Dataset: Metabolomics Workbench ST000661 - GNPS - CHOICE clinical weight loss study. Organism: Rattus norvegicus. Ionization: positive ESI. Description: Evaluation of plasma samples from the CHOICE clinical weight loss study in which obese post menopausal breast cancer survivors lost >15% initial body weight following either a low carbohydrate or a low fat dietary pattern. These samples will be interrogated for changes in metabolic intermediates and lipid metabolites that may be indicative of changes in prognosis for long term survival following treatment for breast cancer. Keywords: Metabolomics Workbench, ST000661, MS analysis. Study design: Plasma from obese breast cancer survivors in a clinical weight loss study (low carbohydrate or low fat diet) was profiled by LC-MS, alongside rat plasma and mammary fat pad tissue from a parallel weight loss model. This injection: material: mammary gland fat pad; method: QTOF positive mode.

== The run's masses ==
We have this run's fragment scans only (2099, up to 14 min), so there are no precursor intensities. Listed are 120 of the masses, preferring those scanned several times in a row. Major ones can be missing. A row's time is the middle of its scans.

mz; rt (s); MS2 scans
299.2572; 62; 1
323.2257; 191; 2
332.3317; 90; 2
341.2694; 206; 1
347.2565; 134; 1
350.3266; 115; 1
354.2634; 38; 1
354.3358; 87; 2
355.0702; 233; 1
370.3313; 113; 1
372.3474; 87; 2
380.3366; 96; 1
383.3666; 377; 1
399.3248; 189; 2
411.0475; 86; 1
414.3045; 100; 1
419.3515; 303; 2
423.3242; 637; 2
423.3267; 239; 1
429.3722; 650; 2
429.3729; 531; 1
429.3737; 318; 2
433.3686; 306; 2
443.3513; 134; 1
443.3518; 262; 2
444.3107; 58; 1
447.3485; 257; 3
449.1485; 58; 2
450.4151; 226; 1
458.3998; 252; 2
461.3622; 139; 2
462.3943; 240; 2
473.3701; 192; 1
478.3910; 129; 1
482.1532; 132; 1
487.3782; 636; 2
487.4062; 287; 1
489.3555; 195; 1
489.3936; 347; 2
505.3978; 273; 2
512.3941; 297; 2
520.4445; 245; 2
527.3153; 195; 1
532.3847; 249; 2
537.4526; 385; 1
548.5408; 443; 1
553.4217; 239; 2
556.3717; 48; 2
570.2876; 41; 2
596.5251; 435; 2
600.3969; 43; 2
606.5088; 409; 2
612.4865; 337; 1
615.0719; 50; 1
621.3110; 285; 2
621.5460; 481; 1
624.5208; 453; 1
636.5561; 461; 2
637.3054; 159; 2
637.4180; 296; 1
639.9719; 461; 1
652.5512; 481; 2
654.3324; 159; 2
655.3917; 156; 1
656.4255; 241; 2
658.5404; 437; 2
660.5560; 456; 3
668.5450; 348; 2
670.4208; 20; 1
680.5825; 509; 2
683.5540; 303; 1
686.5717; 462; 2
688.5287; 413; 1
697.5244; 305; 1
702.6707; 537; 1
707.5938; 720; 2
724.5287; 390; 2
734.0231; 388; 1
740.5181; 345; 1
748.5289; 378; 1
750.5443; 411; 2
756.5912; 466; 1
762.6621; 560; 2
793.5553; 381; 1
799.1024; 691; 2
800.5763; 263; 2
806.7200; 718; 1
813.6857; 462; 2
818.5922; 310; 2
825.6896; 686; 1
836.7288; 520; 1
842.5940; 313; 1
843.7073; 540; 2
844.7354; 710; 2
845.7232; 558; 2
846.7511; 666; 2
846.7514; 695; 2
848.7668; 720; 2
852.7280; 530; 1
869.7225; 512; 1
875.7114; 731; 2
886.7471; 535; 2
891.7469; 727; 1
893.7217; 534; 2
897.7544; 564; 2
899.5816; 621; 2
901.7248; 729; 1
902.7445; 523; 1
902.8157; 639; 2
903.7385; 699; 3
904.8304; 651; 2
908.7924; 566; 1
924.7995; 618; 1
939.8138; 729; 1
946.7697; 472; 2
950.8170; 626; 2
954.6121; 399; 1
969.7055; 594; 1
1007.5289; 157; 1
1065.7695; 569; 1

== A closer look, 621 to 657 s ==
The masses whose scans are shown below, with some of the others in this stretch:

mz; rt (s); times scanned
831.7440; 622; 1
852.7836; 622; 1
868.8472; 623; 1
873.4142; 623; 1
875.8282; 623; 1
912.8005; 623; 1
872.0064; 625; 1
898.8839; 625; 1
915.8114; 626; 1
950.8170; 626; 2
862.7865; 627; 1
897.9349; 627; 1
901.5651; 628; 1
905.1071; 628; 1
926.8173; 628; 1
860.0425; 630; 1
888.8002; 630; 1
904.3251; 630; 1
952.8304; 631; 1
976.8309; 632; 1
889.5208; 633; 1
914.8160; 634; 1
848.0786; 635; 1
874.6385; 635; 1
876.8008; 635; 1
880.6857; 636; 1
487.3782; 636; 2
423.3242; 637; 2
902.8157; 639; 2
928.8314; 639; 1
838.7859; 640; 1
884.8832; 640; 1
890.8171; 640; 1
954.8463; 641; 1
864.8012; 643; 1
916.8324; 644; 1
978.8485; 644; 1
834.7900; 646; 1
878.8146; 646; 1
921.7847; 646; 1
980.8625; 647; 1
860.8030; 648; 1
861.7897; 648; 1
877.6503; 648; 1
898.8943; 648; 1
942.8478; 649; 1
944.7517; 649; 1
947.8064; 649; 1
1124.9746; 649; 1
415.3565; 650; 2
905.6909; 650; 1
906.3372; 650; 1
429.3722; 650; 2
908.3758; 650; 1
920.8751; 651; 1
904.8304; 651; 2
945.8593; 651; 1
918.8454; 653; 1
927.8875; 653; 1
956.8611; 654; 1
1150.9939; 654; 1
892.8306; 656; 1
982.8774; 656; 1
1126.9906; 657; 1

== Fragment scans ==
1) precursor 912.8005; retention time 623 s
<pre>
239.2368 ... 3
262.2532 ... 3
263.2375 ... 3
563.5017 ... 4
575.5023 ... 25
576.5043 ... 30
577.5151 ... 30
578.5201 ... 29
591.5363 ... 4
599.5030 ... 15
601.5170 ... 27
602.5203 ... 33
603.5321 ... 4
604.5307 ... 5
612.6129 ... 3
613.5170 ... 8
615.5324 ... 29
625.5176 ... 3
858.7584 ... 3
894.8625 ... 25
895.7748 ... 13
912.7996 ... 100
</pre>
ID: triacylglycerol; TG 55:5; C58H102O6; [M+NH4]+. Only the total of carbons and double bonds is known.
Peak formulas, by exact mass:
- m/z 239.2368 C16H31O+
- m/z 262.2532 C18H32N+
- m/z 263.2375 C18H31O+
- m/z 563.5017 C36H67O4+
- m/z 575.5023 C37H67O4+
- m/z 591.5363 C38H71O4+
- m/z 599.5030 C39H67O4+
- m/z 601.5170 C39H69O4+
- m/z 603.5321 C39H71O4+
- m/z 604.5307 C38H70NO4+
- m/z 612.6129 C42H78NO+
- m/z 613.5170 C40H69O4+
- m/z 615.5324 C40H71O4+
- m/z 625.5176 C41H69O4+
- m/z 858.7584 C54H100NO6+ loss of C4H6
- m/z 895.7748 C58H103O6+ loss of NH3
- m/z 912.7996 precursor

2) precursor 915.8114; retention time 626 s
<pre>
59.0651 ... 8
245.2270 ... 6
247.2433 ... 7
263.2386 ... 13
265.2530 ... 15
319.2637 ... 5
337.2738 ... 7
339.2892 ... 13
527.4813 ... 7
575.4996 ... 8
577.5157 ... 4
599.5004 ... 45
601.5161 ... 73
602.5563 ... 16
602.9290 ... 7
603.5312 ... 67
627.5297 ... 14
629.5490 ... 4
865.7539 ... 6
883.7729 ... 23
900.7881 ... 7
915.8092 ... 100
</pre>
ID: Tentative composition C57H107N2O6+. This ion alone may not settle the call.
Peak formulas, by exact mass:
- m/z 245.2270 C18H29+
- m/z 247.2433 C18H31+
- m/z 263.2386 C18H31O+
- m/z 265.2530 C18H33O+
- m/z 319.2637 C21H35O2+
- m/z 337.2738 C21H37O3+
- m/z 339.2892 C21H39O3+
- m/z 575.4996 C32H67N2O6+
- m/z 627.5297 C36H71N2O6+
- m/z 915.8092 precursor

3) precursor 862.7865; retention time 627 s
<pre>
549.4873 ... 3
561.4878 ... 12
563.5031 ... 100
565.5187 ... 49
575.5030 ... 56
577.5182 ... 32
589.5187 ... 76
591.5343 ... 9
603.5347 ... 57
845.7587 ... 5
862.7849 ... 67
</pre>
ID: Lipid: TG 51:2 (C54H100O6, [M+NH4]+). Sum composition; the individual chains are not resolved.
Peak formulas, by exact mass:
- m/z 561.4878 C36H65O4+
- m/z 563.5031 C36H67O4+
- m/z 565.5187 C36H69O4+
- m/z 575.5030 C37H67O4+
- m/z 577.5182 C37H69O4+
- m/z 589.5187 C38H69O4+
- m/z 591.5343 C38H71O4+
- m/z 603.5347 C39H71O4+
- m/z 845.7587 C54H101O6+ loss of NH3
- m/z 862.7849 precursor

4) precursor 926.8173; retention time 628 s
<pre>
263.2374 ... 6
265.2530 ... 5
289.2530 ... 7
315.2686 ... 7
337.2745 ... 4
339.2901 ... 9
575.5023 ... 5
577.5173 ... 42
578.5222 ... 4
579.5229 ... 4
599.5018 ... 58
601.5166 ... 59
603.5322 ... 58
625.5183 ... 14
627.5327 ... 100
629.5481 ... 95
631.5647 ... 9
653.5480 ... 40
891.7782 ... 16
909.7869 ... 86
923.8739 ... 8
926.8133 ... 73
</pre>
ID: triacylglycerol; TG 56:5; C59H104O6; [M+NH4]+.
Peak formulas, by exact mass:
- m/z 263.2374 C18H31O+
- m/z 265.2530 C18H33O+
- m/z 289.2530 C20H33O+
- m/z 315.2686 C22H35O+
- m/z 339.2901 C21H39O3+
- m/z 575.5023 C37H67O4+
- m/z 577.5173 C37H69O4+
- m/z 599.5018 C39H67O4+
- m/z 601.5166 C39H69O4+
- m/z 603.5322 C39H71O4+
- m/z 625.5183 C41H69O4+
- m/z 627.5327 C41H71O4+
- m/z 629.5481 C41H73O4+
- m/z 631.5647 C41H75O4+
- m/z 653.5480 C43H73O4+
- m/z 891.7782 C59H103O5+ loss of H2O + NH3
- m/z 909.7869 C59H105O6+ loss of NH3
- m/z 926.8133 precursor

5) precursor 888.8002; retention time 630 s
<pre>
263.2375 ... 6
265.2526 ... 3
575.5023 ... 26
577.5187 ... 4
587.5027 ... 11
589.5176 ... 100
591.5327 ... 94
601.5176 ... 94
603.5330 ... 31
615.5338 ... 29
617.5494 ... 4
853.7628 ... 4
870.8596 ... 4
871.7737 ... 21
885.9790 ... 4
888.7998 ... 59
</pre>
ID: triacylglycerol; TG 53:3; C56H102O6; [M+NH4]+. Only the total of carbons and double bonds is known.
Peak formulas, by exact mass:
- m/z 263.2375 C18H31O+
- m/z 575.5023 C37H67O4+
- m/z 587.5027 C38H67O4+
- m/z 589.5176 C38H69O4+
- m/z 591.5327 C38H71O4+
- m/z 601.5176 C39H69O4+
- m/z 603.5330 C39H71O4+
- m/z 615.5338 C40H71O4+
- m/z 617.5494 C40H73O4+
- m/z 871.7737 C56H103O6+ loss of NH3
- m/z 888.7998 precursor

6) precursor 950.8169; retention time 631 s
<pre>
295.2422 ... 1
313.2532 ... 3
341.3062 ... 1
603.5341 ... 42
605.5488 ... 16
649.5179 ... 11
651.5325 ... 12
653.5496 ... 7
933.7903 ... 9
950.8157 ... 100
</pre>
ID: [M+NH4]+ of TG 58:7, C61H104O6 (rule-based lipid annotation). Only the total of carbons and double bonds is known.
Peak formulas, by exact mass:
- m/z 313.2532 C22H33O+
- m/z 603.5341 C39H71O4+
- m/z 605.5488 C39H73O4+
- m/z 649.5179 C43H69O4+
- m/z 651.5325 C43H71O4+
- m/z 653.5496 C43H73O4+
- m/z 933.7903 C61H105O6+ loss of NH3
- m/z 950.8157 precursor

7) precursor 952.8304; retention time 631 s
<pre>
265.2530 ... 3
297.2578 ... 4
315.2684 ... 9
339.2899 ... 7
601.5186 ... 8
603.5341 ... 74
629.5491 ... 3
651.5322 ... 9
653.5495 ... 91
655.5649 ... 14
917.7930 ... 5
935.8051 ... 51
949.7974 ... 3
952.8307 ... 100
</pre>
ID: [M+NH4]+ of TG 58:6, C61H106O6 (rule-based lipid annotation).
Peak formulas, by exact mass:
- m/z 297.2578 C22H33+
- m/z 315.2684 C22H35O+
- m/z 339.2899 C21H39O3+
- m/z 601.5186 C39H69O4+
- m/z 603.5341 C39H71O4+
- m/z 651.5322 C43H71O4+
- m/z 653.5495 C43H73O4+
- m/z 655.5649 C43H75O4+
- m/z 917.7930 C61H105O5+ loss of H2O + NH3
- m/z 935.8051 C61H107O6+ loss of NH3
- m/z 952.8307 precursor

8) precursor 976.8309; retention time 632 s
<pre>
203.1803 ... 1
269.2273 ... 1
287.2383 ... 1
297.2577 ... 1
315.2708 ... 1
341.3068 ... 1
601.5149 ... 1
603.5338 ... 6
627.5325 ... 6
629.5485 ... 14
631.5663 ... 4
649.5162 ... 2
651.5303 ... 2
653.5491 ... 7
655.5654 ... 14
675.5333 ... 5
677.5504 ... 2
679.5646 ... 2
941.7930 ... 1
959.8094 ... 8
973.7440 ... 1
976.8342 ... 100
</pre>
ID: [M+NH4]+ of TG 60:8, C63H106O6 (rule-based lipid annotation). Only the total of carbons and double bonds is known.
Peak formulas, by exact mass:
- m/z 203.1803 C15H23+
- m/z 269.2273 C20H29+
- m/z 287.2383 C20H31O+
- m/z 297.2577 C22H33+
- m/z 315.2708 C22H35O+
- m/z 341.3068 C21H41O3+
- m/z 603.5338 C39H71O4+
- m/z 627.5325 C41H71O4+
- m/z 629.5485 C41H73O4+
- m/z 631.5663 C41H75O4+
- m/z 649.5162 C43H69O4+
- m/z 653.5491 C43H73O4+
- m/z 655.5654 C43H75O4+
- m/z 675.5333 C45H71O4+
- m/z 677.5504 C45H73O4+
- m/z 679.5646 C45H75O4+
- m/z 941.7930 C63H105O5+ loss of H2O + NH3
- m/z 959.8094 C63H107O6+ loss of NH3
- m/z 976.8342 precursor

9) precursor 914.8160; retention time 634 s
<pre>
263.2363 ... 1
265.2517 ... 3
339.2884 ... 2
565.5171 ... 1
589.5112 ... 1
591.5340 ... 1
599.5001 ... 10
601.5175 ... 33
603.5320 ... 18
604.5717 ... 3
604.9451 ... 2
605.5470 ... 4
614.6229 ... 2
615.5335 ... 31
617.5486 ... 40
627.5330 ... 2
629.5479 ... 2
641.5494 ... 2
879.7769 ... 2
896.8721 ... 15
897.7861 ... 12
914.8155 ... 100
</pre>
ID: [M+NH4]+ of TG 55:4, C58H104O6 (rule-based lipid annotation).
Peak formulas, by exact mass:
- m/z 265.2517 C18H33O+
- m/z 339.2884 C21H39O3+
- m/z 599.5001 C39H67O4+
- m/z 601.5175 C39H69O4+
- m/z 603.5320 C39H71O4+
- m/z 605.5470 C39H73O4+
- m/z 615.5335 C40H71O4+
- m/z 617.5486 C40H73O4+
- m/z 627.5330 C41H71O4+
- m/z 629.5479 C41H73O4+
- m/z 641.5494 C42H73O4+
- m/z 879.7769 C58H103O5+ loss of H2O + NH3
- m/z 897.7861 C58H105O6+ loss of NH3
- m/z 914.8155 precursor

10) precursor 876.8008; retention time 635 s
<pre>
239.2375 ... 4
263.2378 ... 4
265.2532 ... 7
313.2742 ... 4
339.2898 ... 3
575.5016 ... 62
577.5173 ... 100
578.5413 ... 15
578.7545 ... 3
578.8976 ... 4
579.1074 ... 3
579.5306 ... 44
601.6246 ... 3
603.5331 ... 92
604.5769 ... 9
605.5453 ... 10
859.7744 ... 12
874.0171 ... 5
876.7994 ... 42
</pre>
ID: [M+NH4]+ of TG 52:2, C55H102O6 (rule-based lipid annotation).
Peak formulas, by exact mass:
- m/z 263.2378 C18H31O+
- m/z 265.2532 C18H33O+
- m/z 575.5016 C37H67O4+
- m/z 577.5173 C37H69O4+
- m/z 603.5331 C39H71O4+
- m/z 859.7744 C55H103O6+ loss of NH3
- m/z 876.7994 precursor

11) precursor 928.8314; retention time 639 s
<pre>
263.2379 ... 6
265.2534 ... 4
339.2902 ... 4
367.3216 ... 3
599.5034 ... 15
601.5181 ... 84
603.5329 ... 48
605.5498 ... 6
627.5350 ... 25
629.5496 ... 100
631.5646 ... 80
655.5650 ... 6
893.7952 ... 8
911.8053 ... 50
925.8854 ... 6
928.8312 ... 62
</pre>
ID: Level 3: TG 56:4 | C59H106O6 | [M+NH4]+. Only the total of carbons and double bonds is known.
Peak formulas, by exact mass:
- m/z 263.2379 C18H31O+
- m/z 265.2534 C18H33O+
- m/z 339.2902 C21H39O3+
- m/z 599.5034 C39H67O4+
- m/z 601.5181 C39H69O4+
- m/z 603.5329 C39H71O4+
- m/z 605.5498 C39H73O4+
- m/z 627.5350 C41H71O4+
- m/z 629.5496 C41H73O4+
- m/z 631.5646 C41H75O4+
- m/z 655.5650 C43H75O4+
- m/z 893.7952 C59H105O5+ loss of H2O + NH3
- m/z 911.8053 C59H107O6+ loss of NH3
- m/z 928.8312 precursor

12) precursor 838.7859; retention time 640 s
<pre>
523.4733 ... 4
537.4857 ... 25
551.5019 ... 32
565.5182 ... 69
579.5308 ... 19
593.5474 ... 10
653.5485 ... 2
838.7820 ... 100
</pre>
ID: triacylglycerol; TG 49:0; C52H100O6; [M+NH4]+. Only the total of carbons and double bonds is known.
Peak formulas, by exact mass:
- m/z 523.4733 C33H63O4+
- m/z 537.4857 C34H65O4+
- m/z 551.5019 C35H67O4+
- m/z 565.5182 C36H69O4+
- m/z 593.5474 C38H73O4+
- m/z 838.7820 precursor

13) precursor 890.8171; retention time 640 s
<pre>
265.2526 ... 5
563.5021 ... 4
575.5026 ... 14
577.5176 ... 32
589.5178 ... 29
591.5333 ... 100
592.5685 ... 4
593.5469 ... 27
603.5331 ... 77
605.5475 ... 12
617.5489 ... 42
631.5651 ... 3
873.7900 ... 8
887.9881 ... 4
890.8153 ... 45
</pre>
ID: Lipid: TG 53:2 (C56H104O6, [M+NH4]+).
Peak formulas, by exact mass:
- m/z 265.2526 C18H33O+
- m/z 575.5026 C37H67O4+
- m/z 577.5176 C37H69O4+
- m/z 589.5178 C38H69O4+
- m/z 591.5333 C38H71O4+
- m/z 592.5685 C38H74NO3+
- m/z 593.5469 C38H73O4+
- m/z 603.5331 C39H71O4+
- m/z 605.5475 C39H73O4+
- m/z 617.5489 C40H73O4+
- m/z 873.7900 C56H105O6+ loss of NH3
- m/z 890.8153 precursor

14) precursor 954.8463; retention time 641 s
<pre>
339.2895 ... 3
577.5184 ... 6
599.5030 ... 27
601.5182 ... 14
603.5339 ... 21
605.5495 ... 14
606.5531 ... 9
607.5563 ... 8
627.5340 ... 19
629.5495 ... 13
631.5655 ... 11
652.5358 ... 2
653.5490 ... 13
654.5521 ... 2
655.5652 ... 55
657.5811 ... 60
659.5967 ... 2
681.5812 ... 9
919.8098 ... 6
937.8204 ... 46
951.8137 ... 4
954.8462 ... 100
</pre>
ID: triacylglycerol; TG 58:5; C61H108O6; [M+NH4]+. Sum composition; the individual chains are not resolved.
Peak formulas, by exact mass:
- m/z 339.2895 C21H39O3+
- m/z 577.5184 C37H69O4+
- m/z 599.5030 C39H67O4+
- m/z 601.5182 C39H69O4+
- m/z 603.5339 C39H71O4+
- m/z 605.5495 C39H73O4+
- m/z 627.5340 C41H71O4+
- m/z 629.5495 C41H73O4+
- m/z 631.5655 C41H75O4+
- m/z 653.5490 C43H73O4+
- m/z 655.5652 C43H75O4+
- m/z 657.5811 C43H77O4+
- m/z 659.5967 C43H79O4+
- m/z 681.5812 C45H77O4+
- m/z 919.8098 C61H107O5+ loss of H2O + NH3
- m/z 937.8204 C61H109O6+ loss of NH3
- m/z 954.8462 precursor

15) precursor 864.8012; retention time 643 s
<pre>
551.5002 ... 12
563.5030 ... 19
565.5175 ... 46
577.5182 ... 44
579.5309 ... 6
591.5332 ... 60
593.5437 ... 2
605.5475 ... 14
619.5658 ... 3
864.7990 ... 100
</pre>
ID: [M+NH4]+ of TG 51:1, C54H102O6 (rule-based lipid annotation).
Peak formulas, by exact mass:
- m/z 551.5002 C35H67O4+
- m/z 563.5030 C36H67O4+
- m/z 565.5175 C36H69O4+
- m/z 577.5182 C37H69O4+
- m/z 591.5332 C38H71O4+
- m/z 605.5475 C39H73O4+
- m/z 619.5658 C40H75O4+
- m/z 864.7990 precursor

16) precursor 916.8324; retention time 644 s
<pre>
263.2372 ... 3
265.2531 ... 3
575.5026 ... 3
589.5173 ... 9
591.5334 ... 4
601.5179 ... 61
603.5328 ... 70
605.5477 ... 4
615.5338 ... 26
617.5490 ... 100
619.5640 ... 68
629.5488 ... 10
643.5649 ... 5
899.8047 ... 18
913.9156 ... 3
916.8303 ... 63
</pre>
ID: Level 3: TG 55:3 | C58H106O6 | [M+NH4]+.
Peak formulas, by exact mass:
- m/z 589.5173 C38H69O4+
- m/z 591.5334 C38H71O4+
- m/z 601.5179 C39H69O4+
- m/z 603.5328 C39H71O4+
- m/z 605.5477 C39H73O4+
- m/z 615.5338 C40H71O4+
- m/z 617.5490 C40H73O4+
- m/z 619.5640 C40H75O4+
- m/z 629.5488 C41H73O4+
- m/z 643.5649 C42H75O4+
- m/z 899.8047 C58H107O6+ loss of NH3
- m/z 916.8303 precursor

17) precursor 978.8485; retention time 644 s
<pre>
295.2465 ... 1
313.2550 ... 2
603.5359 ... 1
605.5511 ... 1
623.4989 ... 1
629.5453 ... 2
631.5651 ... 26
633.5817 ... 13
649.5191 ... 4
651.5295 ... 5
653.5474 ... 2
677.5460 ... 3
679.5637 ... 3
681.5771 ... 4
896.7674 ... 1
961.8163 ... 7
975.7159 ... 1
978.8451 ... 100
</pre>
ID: Lipid: TG 60:7 (C63H108O6, [M+NH4]+).
Peak formulas, by exact mass:
- m/z 313.2550 C22H33O+
- m/z 603.5359 C39H71O4+
- m/z 631.5651 C41H75O4+
- m/z 633.5817 C41H77O4+
- m/z 649.5191 C43H69O4+
- m/z 653.5474 C43H73O4+
- m/z 679.5637 C45H75O4+
- m/z 961.8163 C63H109O6+ loss of NH3
- m/z 978.8451 precursor

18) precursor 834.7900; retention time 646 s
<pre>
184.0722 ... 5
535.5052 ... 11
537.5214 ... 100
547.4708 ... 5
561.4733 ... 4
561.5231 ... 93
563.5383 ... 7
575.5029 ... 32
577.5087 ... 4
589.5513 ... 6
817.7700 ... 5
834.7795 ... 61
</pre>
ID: Likely formula C53H100O5 ([M+NH4]+, ion C53H104NO5+). Likely class: Glycerolipids.
Peak formulas, by exact mass:
- m/z 535.5052 C35H67O3+
- m/z 537.5214 C35H69O3+
- m/z 561.5231 C37H69O3+
- m/z 563.5383 C37H71O3+
- m/z 817.7700 C53H101O5+ loss of NH3

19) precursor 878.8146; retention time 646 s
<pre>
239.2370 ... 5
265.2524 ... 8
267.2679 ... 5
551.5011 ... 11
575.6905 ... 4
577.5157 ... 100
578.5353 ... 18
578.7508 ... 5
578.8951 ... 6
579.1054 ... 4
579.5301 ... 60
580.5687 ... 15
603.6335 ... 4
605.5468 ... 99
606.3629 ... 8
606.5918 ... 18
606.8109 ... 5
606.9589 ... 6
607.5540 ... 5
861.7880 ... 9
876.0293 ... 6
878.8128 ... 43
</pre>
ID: Lipid: TG 52:1 (C55H104O6, [M+NH4]+).
Peak formulas, by exact mass:
- m/z 239.2370 C16H31O+
- m/z 265.2524 C18H33O+
- m/z 267.2679 C18H35O+
- m/z 551.5011 C35H67O4+
- m/z 577.5157 C37H69O4+
- m/z 580.5687 C37H74NO3+
- m/z 605.5468 C39H73O4+
- m/z 861.7880 C55H105O6+ loss of NH3
- m/z 878.8128 precursor

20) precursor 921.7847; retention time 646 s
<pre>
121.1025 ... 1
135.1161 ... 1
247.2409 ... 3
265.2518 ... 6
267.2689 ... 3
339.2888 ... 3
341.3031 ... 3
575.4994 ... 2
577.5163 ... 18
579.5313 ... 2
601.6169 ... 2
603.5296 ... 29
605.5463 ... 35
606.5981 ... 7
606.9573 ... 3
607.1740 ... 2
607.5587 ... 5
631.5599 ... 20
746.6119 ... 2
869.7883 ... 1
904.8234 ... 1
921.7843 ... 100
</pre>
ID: Comes out with scan 16, and together they fit one molecule, C58H106O6, as [M+NH4]+ there and [M+Na]+ here. So this ion is probably C58H106NaO6+.
Peak formulas, by exact mass:
- m/z 267.2689 C18H35O+
- m/z 341.3031 C21H41O3+
- m/z 575.4994 C35H68NaO4+
- m/z 603.5296 C37H72NaO4+
- m/z 605.5463 C37H74NaO4+
- m/z 631.5599 C39H76NaO4+
- m/z 921.7843 precursor

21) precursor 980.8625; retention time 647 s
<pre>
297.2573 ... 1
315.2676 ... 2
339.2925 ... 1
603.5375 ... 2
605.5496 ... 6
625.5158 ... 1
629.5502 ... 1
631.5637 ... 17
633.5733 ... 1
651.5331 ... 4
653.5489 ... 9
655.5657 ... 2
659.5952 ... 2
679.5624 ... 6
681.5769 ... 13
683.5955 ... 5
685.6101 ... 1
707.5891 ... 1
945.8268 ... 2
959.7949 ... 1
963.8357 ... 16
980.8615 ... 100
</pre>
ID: Tentative composition C63H112NO6+.

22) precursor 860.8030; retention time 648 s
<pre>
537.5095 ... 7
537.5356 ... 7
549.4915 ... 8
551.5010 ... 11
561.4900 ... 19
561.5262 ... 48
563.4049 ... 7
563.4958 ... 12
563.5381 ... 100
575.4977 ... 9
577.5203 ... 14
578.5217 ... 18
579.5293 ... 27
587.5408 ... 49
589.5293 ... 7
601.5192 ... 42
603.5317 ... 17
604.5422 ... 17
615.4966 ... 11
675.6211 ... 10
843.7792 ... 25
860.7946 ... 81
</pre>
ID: Losses from the precursor: NH3 to 843.7792. No formula scored well. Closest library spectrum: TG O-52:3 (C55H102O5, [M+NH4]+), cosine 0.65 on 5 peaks; too weak to name it. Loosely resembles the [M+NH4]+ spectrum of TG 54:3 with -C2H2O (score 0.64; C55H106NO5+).

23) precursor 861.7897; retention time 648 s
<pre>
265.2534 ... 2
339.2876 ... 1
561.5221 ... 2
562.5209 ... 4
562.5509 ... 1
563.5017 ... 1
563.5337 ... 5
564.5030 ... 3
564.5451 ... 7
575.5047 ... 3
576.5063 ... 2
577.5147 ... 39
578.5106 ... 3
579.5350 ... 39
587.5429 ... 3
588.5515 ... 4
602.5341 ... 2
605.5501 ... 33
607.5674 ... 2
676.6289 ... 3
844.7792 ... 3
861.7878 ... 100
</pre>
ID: Elutes with scan 19, and the two masses fit one molecule, C55H104O6, as [M+NH4]+ there and [M+H]+ here. The ion is then C55H105O6+.
Peak formulas, by exact mass:
- m/z 265.2534 C18H33O+
- m/z 561.5221 C37H69O3+
- m/z 575.5047 C37H67O4+
- m/z 579.5350 C37H71O4+
- m/z 587.5429 C39H71O3+
- m/z 605.5501 C39H73O4+
- m/z 607.5674 C39H75O4+
- m/z 861.7878 precursor

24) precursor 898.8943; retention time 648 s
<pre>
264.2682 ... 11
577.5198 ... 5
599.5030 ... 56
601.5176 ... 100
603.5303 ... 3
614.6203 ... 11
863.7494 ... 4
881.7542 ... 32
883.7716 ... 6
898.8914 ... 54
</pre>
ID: Tentative composition C60H116NO3+. This spectrum alone may not be enough to confirm it.

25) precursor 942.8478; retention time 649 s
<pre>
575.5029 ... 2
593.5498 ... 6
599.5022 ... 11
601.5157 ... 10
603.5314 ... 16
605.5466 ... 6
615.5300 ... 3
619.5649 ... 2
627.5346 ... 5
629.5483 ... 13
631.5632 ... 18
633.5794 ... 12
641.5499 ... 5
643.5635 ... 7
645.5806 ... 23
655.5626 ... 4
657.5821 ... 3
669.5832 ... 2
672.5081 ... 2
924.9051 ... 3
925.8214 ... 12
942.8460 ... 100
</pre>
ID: Lipid: TG 57:4 (C60H108O6, [M+NH4]+). Only the total of carbons and double bonds is known.
Peak formulas, by exact mass:
- m/z 575.5029 C37H67O4+
- m/z 593.5498 C38H73O4+
- m/z 599.5022 C39H67O4+
- m/z 601.5157 C39H69O4+
- m/z 603.5314 C39H71O4+
- m/z 605.5466 C39H73O4+
- m/z 619.5649 C40H75O4+
- m/z 627.5346 C41H71O4+
- m/z 629.5483 C41H73O4+
- m/z 631.5632 C41H75O4+
- m/z 633.5794 C41H77O4+
- m/z 641.5499 C42H73O4+
- m/z 643.5635 C42H75O4+
- m/z 645.5806 C42H77O4+
- m/z 655.5626 C43H75O4+
- m/z 657.5821 C43H77O4+
- m/z 669.5832 C44H77O4+
- m/z 925.8214 C60H109O6+ loss of NH3
- m/z 942.8460 precursor

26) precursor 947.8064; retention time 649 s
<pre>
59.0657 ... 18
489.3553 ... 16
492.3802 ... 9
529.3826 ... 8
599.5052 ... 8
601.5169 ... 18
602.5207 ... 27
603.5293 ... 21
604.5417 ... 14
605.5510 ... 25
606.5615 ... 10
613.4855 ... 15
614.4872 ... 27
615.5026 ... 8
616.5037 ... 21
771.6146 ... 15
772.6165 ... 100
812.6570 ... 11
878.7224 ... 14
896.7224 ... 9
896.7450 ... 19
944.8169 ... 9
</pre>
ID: Elutes with scan 25, and together they fit one molecule, C60H108O6, as [M+NH4]+ there and [M+Na]+ here. So this ion is probably C60H108NaO6+.
Peak formulas, by exact mass:
- m/z 603.5293 C37H72NaO4+
- m/z 615.5026 C39H67O5+

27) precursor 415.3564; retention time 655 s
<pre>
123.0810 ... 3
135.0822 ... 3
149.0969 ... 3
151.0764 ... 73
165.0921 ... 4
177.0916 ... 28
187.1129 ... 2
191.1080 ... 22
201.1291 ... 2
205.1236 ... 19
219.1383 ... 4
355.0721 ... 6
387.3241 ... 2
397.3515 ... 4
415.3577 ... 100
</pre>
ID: Composition C28H47O2+; not identified further.
Peak formulas, by exact mass:
- m/z 123.0810 C8H11O+
- m/z 149.0969 C10H13O+
- m/z 151.0764 C9H11O2+
- m/z 165.0921 C10H13O2+
- m/z 177.0916 C11H13O2+
- m/z 191.1080 C12H15O2+
- m/z 205.1236 C13H17O2+
- m/z 219.1383 C14H19O2+
- m/z 415.3577 precursor
Possible structures for C28H46O2 [M+H]+ (probability):
- CC(C)=CCCC(C)CCCC(C)CCCC1(C)CCc2cc(O)c(C)c(C)c2O1, p=0.08
- CC(C)=CCCC(C)CCCC(C)CCCC1(C)CCc2c(C)c(O)cc(C)c2O1, p=0.07
- none of these, p=0.85

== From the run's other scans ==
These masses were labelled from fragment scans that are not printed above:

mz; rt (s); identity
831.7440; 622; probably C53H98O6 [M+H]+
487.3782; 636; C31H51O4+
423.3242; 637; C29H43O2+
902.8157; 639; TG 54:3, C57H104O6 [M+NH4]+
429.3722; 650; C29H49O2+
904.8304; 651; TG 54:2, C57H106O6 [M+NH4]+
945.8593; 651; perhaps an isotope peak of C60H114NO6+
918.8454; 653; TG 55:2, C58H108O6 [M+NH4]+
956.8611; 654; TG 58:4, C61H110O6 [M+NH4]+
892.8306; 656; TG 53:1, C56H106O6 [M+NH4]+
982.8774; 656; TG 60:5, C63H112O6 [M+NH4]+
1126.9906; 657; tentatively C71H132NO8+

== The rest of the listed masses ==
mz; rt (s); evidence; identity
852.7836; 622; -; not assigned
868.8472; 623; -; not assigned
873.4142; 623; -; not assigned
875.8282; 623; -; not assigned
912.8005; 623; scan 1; TG 55:5, C58H102O6 [M+NH4]+
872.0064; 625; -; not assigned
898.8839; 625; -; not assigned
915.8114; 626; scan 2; tentatively C57H107N2O6+
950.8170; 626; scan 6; TG 58:7, C61H104O6 [M+NH4]+
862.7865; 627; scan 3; TG 51:2, C54H100O6 [M+NH4]+
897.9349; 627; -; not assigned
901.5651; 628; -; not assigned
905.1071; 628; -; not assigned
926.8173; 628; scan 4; TG 56:5, C59H104O6 [M+NH4]+
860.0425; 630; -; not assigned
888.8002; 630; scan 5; TG 53:3, C56H102O6 [M+NH4]+
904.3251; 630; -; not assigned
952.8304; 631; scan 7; TG 58:6, C61H106O6 [M+NH4]+
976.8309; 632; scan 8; TG 60:8, C63H106O6 [M+NH4]+
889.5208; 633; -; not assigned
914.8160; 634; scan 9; TG 55:4, C58H104O6 [M+NH4]+
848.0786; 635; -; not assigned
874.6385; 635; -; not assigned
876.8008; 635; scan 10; TG 52:2, C55H102O6 [M+NH4]+
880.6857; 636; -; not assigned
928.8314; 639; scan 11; TG 56:4, C59H106O6 [M+NH4]+
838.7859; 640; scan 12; TG 49:0, C52H100O6 [M+NH4]+
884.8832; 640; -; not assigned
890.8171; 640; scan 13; TG 53:2, C56H104O6 [M+NH4]+
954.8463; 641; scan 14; TG 58:5, C61H108O6 [M+NH4]+
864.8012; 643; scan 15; TG 51:1, C54H102O6 [M+NH4]+
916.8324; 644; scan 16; TG 55:3, C58H106O6 [M+NH4]+
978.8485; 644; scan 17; TG 60:7, C63H108O6 [M+NH4]+
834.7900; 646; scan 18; probably C53H100O5 [M+NH4]+
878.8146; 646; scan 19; TG 52:1, C55H104O6 [M+NH4]+
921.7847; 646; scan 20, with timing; probably [M+Na]+ of the molecule that gives 916.8324 (TG 55:3)
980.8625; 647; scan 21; perhaps an isotope peak of C63H112NO6+
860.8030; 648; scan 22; not assigned
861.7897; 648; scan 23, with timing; probably [M+H]+ of the molecule that gives 878.8146 (TG 52:1)
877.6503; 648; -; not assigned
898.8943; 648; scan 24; tentatively C60H116NO3+
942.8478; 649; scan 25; TG 57:4, C60H108O6 [M+NH4]+
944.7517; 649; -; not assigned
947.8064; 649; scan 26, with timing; probably [M+Na]+ of the molecule that gives 942.8478 (TG 57:4)
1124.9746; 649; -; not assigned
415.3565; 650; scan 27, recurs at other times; C28H47O2+ (perhaps background, or a peak's tail)
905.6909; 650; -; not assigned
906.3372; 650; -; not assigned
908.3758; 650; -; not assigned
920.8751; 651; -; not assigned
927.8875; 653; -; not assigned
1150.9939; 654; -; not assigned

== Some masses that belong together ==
- At 644 s, 2 masses probably come from one molecule, TG 55:3 (C58H106O6): 916.8324 [M+NH4]+ and 921.7847 [M+Na]+.
- At 646 s, 2 masses probably come from one molecule, TG 52:1 (C55H104O6): 878.8146 [M+NH4]+ and 861.7897 [M+H]+.
- At 649 s, 2 masses probably come from one molecule, TG 57:4 (C60H108O6): 942.8478 [M+NH4]+ and 947.8064 [M+Na]+.